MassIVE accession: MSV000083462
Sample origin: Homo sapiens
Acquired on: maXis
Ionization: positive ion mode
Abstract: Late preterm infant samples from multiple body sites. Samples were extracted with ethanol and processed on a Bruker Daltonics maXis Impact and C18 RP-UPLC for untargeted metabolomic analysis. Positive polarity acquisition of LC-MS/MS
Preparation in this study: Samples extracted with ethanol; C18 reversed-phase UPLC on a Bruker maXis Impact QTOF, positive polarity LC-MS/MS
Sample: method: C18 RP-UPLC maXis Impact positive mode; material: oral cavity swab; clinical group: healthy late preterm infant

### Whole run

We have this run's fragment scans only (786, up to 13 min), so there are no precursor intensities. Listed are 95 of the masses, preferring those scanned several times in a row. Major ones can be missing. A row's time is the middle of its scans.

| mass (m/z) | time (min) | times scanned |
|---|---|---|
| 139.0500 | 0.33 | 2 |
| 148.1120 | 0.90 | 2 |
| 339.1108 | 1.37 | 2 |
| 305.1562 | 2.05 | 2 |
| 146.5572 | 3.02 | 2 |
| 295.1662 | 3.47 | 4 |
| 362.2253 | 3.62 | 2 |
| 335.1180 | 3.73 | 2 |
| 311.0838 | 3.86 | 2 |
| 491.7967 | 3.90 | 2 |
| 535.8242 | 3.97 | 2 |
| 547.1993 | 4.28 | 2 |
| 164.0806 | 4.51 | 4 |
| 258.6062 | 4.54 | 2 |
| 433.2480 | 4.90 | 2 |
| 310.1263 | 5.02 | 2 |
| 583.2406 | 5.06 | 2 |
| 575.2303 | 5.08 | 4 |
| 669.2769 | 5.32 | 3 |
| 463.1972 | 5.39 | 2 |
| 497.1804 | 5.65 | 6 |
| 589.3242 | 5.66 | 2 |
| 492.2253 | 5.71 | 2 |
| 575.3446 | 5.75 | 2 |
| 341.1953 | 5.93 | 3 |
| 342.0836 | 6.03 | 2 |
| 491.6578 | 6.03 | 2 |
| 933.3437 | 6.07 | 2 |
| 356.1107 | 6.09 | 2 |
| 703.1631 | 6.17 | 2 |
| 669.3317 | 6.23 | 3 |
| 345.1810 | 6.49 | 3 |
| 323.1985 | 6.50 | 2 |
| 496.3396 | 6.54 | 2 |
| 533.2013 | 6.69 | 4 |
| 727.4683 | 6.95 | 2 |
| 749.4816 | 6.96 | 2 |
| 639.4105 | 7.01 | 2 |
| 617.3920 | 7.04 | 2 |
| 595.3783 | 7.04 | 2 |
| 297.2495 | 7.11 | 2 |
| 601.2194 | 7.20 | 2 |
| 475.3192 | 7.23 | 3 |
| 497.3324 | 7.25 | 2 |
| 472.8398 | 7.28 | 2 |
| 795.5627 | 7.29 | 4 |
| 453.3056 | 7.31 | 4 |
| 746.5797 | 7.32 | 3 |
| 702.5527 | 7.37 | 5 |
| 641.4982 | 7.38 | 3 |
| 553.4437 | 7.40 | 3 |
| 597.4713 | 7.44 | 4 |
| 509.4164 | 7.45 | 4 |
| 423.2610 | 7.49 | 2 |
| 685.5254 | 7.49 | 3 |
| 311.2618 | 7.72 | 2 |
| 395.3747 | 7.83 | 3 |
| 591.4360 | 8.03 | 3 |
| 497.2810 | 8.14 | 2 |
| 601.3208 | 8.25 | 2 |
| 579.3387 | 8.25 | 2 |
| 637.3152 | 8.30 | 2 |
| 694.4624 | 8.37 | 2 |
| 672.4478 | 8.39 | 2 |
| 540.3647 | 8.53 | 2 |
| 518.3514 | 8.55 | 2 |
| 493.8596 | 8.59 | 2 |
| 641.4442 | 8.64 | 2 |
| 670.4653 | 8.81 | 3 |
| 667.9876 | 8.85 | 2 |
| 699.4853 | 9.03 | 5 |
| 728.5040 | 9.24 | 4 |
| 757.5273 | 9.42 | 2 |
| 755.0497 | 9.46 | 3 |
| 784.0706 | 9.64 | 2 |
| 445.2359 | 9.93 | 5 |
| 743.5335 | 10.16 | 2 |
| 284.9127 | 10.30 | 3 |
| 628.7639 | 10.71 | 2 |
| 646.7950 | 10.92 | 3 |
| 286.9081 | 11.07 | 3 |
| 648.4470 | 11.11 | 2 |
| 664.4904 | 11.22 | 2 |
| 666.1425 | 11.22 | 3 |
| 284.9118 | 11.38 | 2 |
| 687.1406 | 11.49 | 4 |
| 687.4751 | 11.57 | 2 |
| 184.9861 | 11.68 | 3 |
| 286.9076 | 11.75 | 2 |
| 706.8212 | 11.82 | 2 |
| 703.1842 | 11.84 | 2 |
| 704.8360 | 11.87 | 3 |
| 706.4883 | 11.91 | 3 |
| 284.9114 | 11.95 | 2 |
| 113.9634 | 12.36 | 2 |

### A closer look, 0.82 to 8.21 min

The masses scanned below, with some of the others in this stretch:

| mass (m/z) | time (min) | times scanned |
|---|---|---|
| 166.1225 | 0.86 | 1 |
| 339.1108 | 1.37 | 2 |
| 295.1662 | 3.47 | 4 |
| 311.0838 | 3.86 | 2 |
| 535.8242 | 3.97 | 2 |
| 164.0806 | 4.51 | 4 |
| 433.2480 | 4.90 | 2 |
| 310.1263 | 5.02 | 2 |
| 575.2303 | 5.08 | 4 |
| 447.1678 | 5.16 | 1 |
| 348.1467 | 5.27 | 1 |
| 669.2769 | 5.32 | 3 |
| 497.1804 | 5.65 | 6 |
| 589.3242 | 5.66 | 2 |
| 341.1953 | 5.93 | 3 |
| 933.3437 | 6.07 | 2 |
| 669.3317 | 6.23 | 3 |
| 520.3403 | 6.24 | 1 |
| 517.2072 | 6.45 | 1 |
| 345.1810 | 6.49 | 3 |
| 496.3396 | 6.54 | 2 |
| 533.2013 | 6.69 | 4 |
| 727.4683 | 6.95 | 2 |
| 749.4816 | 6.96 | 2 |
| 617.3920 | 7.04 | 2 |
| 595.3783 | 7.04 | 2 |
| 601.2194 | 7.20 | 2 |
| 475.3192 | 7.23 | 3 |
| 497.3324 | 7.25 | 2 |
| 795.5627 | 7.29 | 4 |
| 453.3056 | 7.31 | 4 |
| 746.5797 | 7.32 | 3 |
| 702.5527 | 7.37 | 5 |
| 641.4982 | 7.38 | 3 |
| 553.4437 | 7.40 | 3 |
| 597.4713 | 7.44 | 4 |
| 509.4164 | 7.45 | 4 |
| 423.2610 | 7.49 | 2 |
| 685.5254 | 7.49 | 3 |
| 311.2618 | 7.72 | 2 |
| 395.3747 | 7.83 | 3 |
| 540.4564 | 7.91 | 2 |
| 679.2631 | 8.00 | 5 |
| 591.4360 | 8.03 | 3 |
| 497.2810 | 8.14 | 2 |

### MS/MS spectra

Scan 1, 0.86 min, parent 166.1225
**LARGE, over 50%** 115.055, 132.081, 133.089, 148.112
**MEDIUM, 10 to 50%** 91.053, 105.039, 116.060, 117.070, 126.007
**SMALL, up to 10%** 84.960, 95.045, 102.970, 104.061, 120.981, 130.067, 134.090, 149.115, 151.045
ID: Composition C10H16NO+; not identified further. Likely class: Benzene and substituted derivatives.

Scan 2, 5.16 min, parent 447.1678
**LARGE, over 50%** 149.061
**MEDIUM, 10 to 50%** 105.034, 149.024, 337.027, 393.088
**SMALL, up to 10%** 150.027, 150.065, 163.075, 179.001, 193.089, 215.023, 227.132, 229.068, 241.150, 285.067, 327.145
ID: Composition C23H27O9+; not identified further. Another ion of the same compound would help confirm this.

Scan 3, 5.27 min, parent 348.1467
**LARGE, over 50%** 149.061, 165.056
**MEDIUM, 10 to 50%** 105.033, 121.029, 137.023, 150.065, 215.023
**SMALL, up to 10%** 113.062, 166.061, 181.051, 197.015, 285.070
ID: Peaks explained: 165.056 C9H9O3+, 149.061 C9H9O2+. Ion C18H22NO6+, likely [M+NH4]+ of C18H18O6; structure open. Likely class: Benzene and substituted derivatives.
Structure candidates for C18H18O6 [M+NH4]+, most likely first: 0.12 O=C(OCCOCCOC(=O)c1ccc(O)cc1)c1ccccc1 (in silico); 0.04 O=C(OCCOCCOC(=O)c1ccccc1O)c1ccccc1 (in silico); 0.04 O=C(OCCOCCOC(=O)c1cccc(O)c1)c1ccccc1 (in silico); 0.80 something else

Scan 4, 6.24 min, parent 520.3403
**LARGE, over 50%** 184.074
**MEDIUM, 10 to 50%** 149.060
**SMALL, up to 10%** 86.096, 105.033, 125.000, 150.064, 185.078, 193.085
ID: Assigned ions: 149.060 C9H9O2+, 105.033 C7H5O+. Composition C26H51NO7P+; not identified further. Likely class: Glycerophospholipids.

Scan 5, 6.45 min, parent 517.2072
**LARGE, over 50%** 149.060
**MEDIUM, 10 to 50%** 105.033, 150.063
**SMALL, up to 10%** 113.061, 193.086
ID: Composition C27H33O10+; not identified further. Another ion of the same compound would help confirm this.

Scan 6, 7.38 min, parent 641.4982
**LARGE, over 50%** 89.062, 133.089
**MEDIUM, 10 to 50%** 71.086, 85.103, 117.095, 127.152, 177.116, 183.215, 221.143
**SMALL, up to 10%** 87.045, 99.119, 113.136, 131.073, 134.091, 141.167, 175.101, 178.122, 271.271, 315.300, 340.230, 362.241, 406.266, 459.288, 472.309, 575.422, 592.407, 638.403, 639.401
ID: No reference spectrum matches. No formula scored well. By mass alone: 89.062 C4H9O2+, 85.103 C6H13+, 71.086 C5H11+.

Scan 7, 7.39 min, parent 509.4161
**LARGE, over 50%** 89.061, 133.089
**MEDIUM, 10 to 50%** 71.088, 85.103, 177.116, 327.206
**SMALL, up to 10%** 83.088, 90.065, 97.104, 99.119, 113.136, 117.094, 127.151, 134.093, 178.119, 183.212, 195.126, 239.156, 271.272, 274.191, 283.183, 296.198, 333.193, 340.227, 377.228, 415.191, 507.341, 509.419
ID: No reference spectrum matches. No formula scored well. By mass alone: 89.061 C4H9O2+, 85.103 C6H13+.

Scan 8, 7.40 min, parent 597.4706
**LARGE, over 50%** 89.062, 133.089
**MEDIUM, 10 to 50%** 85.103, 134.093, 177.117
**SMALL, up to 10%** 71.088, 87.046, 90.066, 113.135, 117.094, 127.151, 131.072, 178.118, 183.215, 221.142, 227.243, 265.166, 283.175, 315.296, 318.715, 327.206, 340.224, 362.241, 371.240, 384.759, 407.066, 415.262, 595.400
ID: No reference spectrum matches. No formula scored well. By mass alone: 89.062 C4H9O2+, 87.046 C4H7O2+, 85.103 C6H13+.

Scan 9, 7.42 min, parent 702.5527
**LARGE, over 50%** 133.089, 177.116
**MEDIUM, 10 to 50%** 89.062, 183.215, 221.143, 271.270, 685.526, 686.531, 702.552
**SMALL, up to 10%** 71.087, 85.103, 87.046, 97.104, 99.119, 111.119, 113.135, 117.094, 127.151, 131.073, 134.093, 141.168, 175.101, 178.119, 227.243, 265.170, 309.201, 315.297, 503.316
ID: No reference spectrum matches. No formula scored well. Neutral losses: NH3 to 685.526. By mass alone: 89.062 C4H9O2+, 85.103 C6H13+, 71.087 C5H11+.

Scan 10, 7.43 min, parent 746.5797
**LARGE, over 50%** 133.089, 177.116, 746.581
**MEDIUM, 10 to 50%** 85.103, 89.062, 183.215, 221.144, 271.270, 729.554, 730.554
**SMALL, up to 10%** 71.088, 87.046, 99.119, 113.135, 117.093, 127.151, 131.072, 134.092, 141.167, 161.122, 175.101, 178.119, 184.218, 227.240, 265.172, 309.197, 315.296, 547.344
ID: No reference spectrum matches. No formula scored well. Neutral losses: NH3 to 729.554. By mass alone: 99.119 C7H15+, 89.062 C4H9O2+, 85.103 C6H13+.

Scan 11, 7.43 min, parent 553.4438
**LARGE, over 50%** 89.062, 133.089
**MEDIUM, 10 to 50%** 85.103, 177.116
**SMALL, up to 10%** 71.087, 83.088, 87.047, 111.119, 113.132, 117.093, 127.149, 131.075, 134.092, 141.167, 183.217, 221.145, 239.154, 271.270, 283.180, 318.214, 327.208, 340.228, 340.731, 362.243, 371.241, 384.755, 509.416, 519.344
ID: Best ion formula, uncertain: C28H61N2O8+. Another ion of the same compound would help confirm this.

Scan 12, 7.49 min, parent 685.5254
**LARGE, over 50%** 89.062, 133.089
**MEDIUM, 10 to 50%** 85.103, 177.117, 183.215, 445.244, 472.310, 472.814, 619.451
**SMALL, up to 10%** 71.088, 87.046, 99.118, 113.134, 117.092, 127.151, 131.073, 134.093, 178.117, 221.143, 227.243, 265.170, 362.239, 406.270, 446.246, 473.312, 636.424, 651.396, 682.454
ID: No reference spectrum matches. No formula scored well. By mass alone: 89.062 C4H9O2+, 85.103 C6H13+.

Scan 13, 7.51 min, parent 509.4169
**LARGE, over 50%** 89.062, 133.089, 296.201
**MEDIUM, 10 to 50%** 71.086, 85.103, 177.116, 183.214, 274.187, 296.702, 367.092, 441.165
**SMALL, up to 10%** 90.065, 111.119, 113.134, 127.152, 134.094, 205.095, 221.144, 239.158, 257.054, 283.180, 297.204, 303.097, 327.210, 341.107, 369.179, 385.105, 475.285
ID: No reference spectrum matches. No formula scored well. By mass alone: 89.062 C4H9O2+, 85.103 C6H13+, 71.086 C5H11+.

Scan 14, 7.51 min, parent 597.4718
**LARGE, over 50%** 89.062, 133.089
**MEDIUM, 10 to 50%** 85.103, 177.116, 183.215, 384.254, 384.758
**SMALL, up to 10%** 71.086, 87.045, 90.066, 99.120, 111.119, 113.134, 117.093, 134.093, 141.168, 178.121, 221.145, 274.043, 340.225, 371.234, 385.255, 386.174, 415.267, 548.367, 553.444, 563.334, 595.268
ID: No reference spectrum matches. No formula scored well. By mass alone: 89.062 C4H9O2+, 87.045 C4H7O2+, 85.103 C6H13+, 71.086 C5H11+.

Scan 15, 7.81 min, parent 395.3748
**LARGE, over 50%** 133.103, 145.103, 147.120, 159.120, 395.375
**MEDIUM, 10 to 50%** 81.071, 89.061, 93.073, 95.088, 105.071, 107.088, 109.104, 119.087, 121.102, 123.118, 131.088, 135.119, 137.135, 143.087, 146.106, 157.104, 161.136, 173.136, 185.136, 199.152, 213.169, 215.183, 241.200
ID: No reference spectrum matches. No formula scored well. By mass alone: 135.119 C10H15+, 123.118 C9H15+, 121.102 C9H13+, 89.061 C4H9O2+, 81.071 C6H9+.

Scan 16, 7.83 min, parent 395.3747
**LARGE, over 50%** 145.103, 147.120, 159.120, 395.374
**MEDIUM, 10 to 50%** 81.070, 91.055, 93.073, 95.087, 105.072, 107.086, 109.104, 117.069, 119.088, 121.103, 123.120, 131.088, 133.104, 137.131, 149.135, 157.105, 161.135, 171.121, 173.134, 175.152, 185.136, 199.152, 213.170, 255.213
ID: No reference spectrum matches. No formula scored well. By mass alone: 121.103 C9H13+, 95.087 C7H11+.

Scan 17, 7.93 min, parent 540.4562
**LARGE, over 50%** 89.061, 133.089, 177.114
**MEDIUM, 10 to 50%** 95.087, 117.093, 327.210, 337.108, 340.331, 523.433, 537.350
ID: Best ion formula, uncertain: C32H62NO5+. This scan alone may not settle the call.

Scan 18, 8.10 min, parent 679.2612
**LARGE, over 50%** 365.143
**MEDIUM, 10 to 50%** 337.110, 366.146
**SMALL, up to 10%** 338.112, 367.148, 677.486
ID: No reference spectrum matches. Candidate ion formulas, none certain: C33H43O15+, score 0.45.

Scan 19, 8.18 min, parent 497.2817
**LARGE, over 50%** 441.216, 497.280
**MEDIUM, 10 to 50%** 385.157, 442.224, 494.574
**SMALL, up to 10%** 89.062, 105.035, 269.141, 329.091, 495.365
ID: [M+Na]+ of C28H43O4P; best candidate, uncertain: bis(2,4-ditert-butylphenyl) hydrogen phosphate, CC(C)(C)c1ccc(OP(=O)(O)Oc2ccc(C(C)(C)C)cc2C(C)(C)C)c(C(C)(C)C)c1. Likely class: Organic phosphoric acids and derivatives. Another ion of the same compound would help confirm this.

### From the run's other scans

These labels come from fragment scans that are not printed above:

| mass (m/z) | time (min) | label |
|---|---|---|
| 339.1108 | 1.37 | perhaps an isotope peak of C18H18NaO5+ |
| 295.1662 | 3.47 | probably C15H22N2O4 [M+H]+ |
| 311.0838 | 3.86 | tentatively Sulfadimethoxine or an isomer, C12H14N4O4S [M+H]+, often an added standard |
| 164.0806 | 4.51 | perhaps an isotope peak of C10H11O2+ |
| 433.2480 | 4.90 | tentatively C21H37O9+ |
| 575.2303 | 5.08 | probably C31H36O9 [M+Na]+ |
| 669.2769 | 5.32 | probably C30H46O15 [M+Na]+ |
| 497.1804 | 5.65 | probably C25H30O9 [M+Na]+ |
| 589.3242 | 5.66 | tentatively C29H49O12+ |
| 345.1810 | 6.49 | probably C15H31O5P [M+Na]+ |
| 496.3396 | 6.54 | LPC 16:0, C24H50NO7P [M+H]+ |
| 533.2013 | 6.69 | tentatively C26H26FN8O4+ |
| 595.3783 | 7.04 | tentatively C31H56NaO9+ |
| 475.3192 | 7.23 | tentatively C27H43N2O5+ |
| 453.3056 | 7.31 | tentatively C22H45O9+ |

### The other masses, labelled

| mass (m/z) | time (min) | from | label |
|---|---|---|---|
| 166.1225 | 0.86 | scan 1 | C10H16NO+ |
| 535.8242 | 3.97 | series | likely an ethoxylated polymer, in a series with steps of C2H4O |
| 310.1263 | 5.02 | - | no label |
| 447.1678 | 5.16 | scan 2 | probably C23H27O9+ |
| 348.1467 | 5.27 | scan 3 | probably C18H18O6 [M+NH4]+ |
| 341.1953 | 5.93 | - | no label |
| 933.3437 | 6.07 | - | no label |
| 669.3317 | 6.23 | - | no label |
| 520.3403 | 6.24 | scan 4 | C26H51NO7P+ |
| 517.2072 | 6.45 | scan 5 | probably C27H33O10+ |
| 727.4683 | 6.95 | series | likely an ethoxylated polymer, in a series with steps of C2H4O |
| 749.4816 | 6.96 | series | likely an ethoxylated polymer, in a series with steps of C2H4O |
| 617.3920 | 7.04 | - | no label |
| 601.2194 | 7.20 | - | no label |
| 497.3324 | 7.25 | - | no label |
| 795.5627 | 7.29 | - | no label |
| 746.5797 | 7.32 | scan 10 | no label |
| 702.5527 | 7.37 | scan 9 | no label |
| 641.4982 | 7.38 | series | likely an ethoxylated polymer, in a series with steps of C2H4O |
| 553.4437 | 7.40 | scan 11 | tentatively C28H61N2O8+ |
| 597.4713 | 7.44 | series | likely an ethoxylated polymer, in a series with steps of C2H4O |
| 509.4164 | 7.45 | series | likely an ethoxylated polymer, in a series with steps of C2H4O |
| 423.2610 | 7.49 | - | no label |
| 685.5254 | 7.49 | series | likely an ethoxylated polymer, in a series with steps of C2H4O |
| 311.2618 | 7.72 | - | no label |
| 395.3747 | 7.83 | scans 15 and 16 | no label |
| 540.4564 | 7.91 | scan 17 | tentatively C32H62NO5+ |
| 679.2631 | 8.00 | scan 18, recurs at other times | no label (perhaps background, or a peak's tail) |
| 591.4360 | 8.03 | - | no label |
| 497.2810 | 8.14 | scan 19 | tentatively bis(2,4-ditert-butylphenyl) hydrogen phosphate, C28H43O4P [M+Na]+, usually a lab contaminant |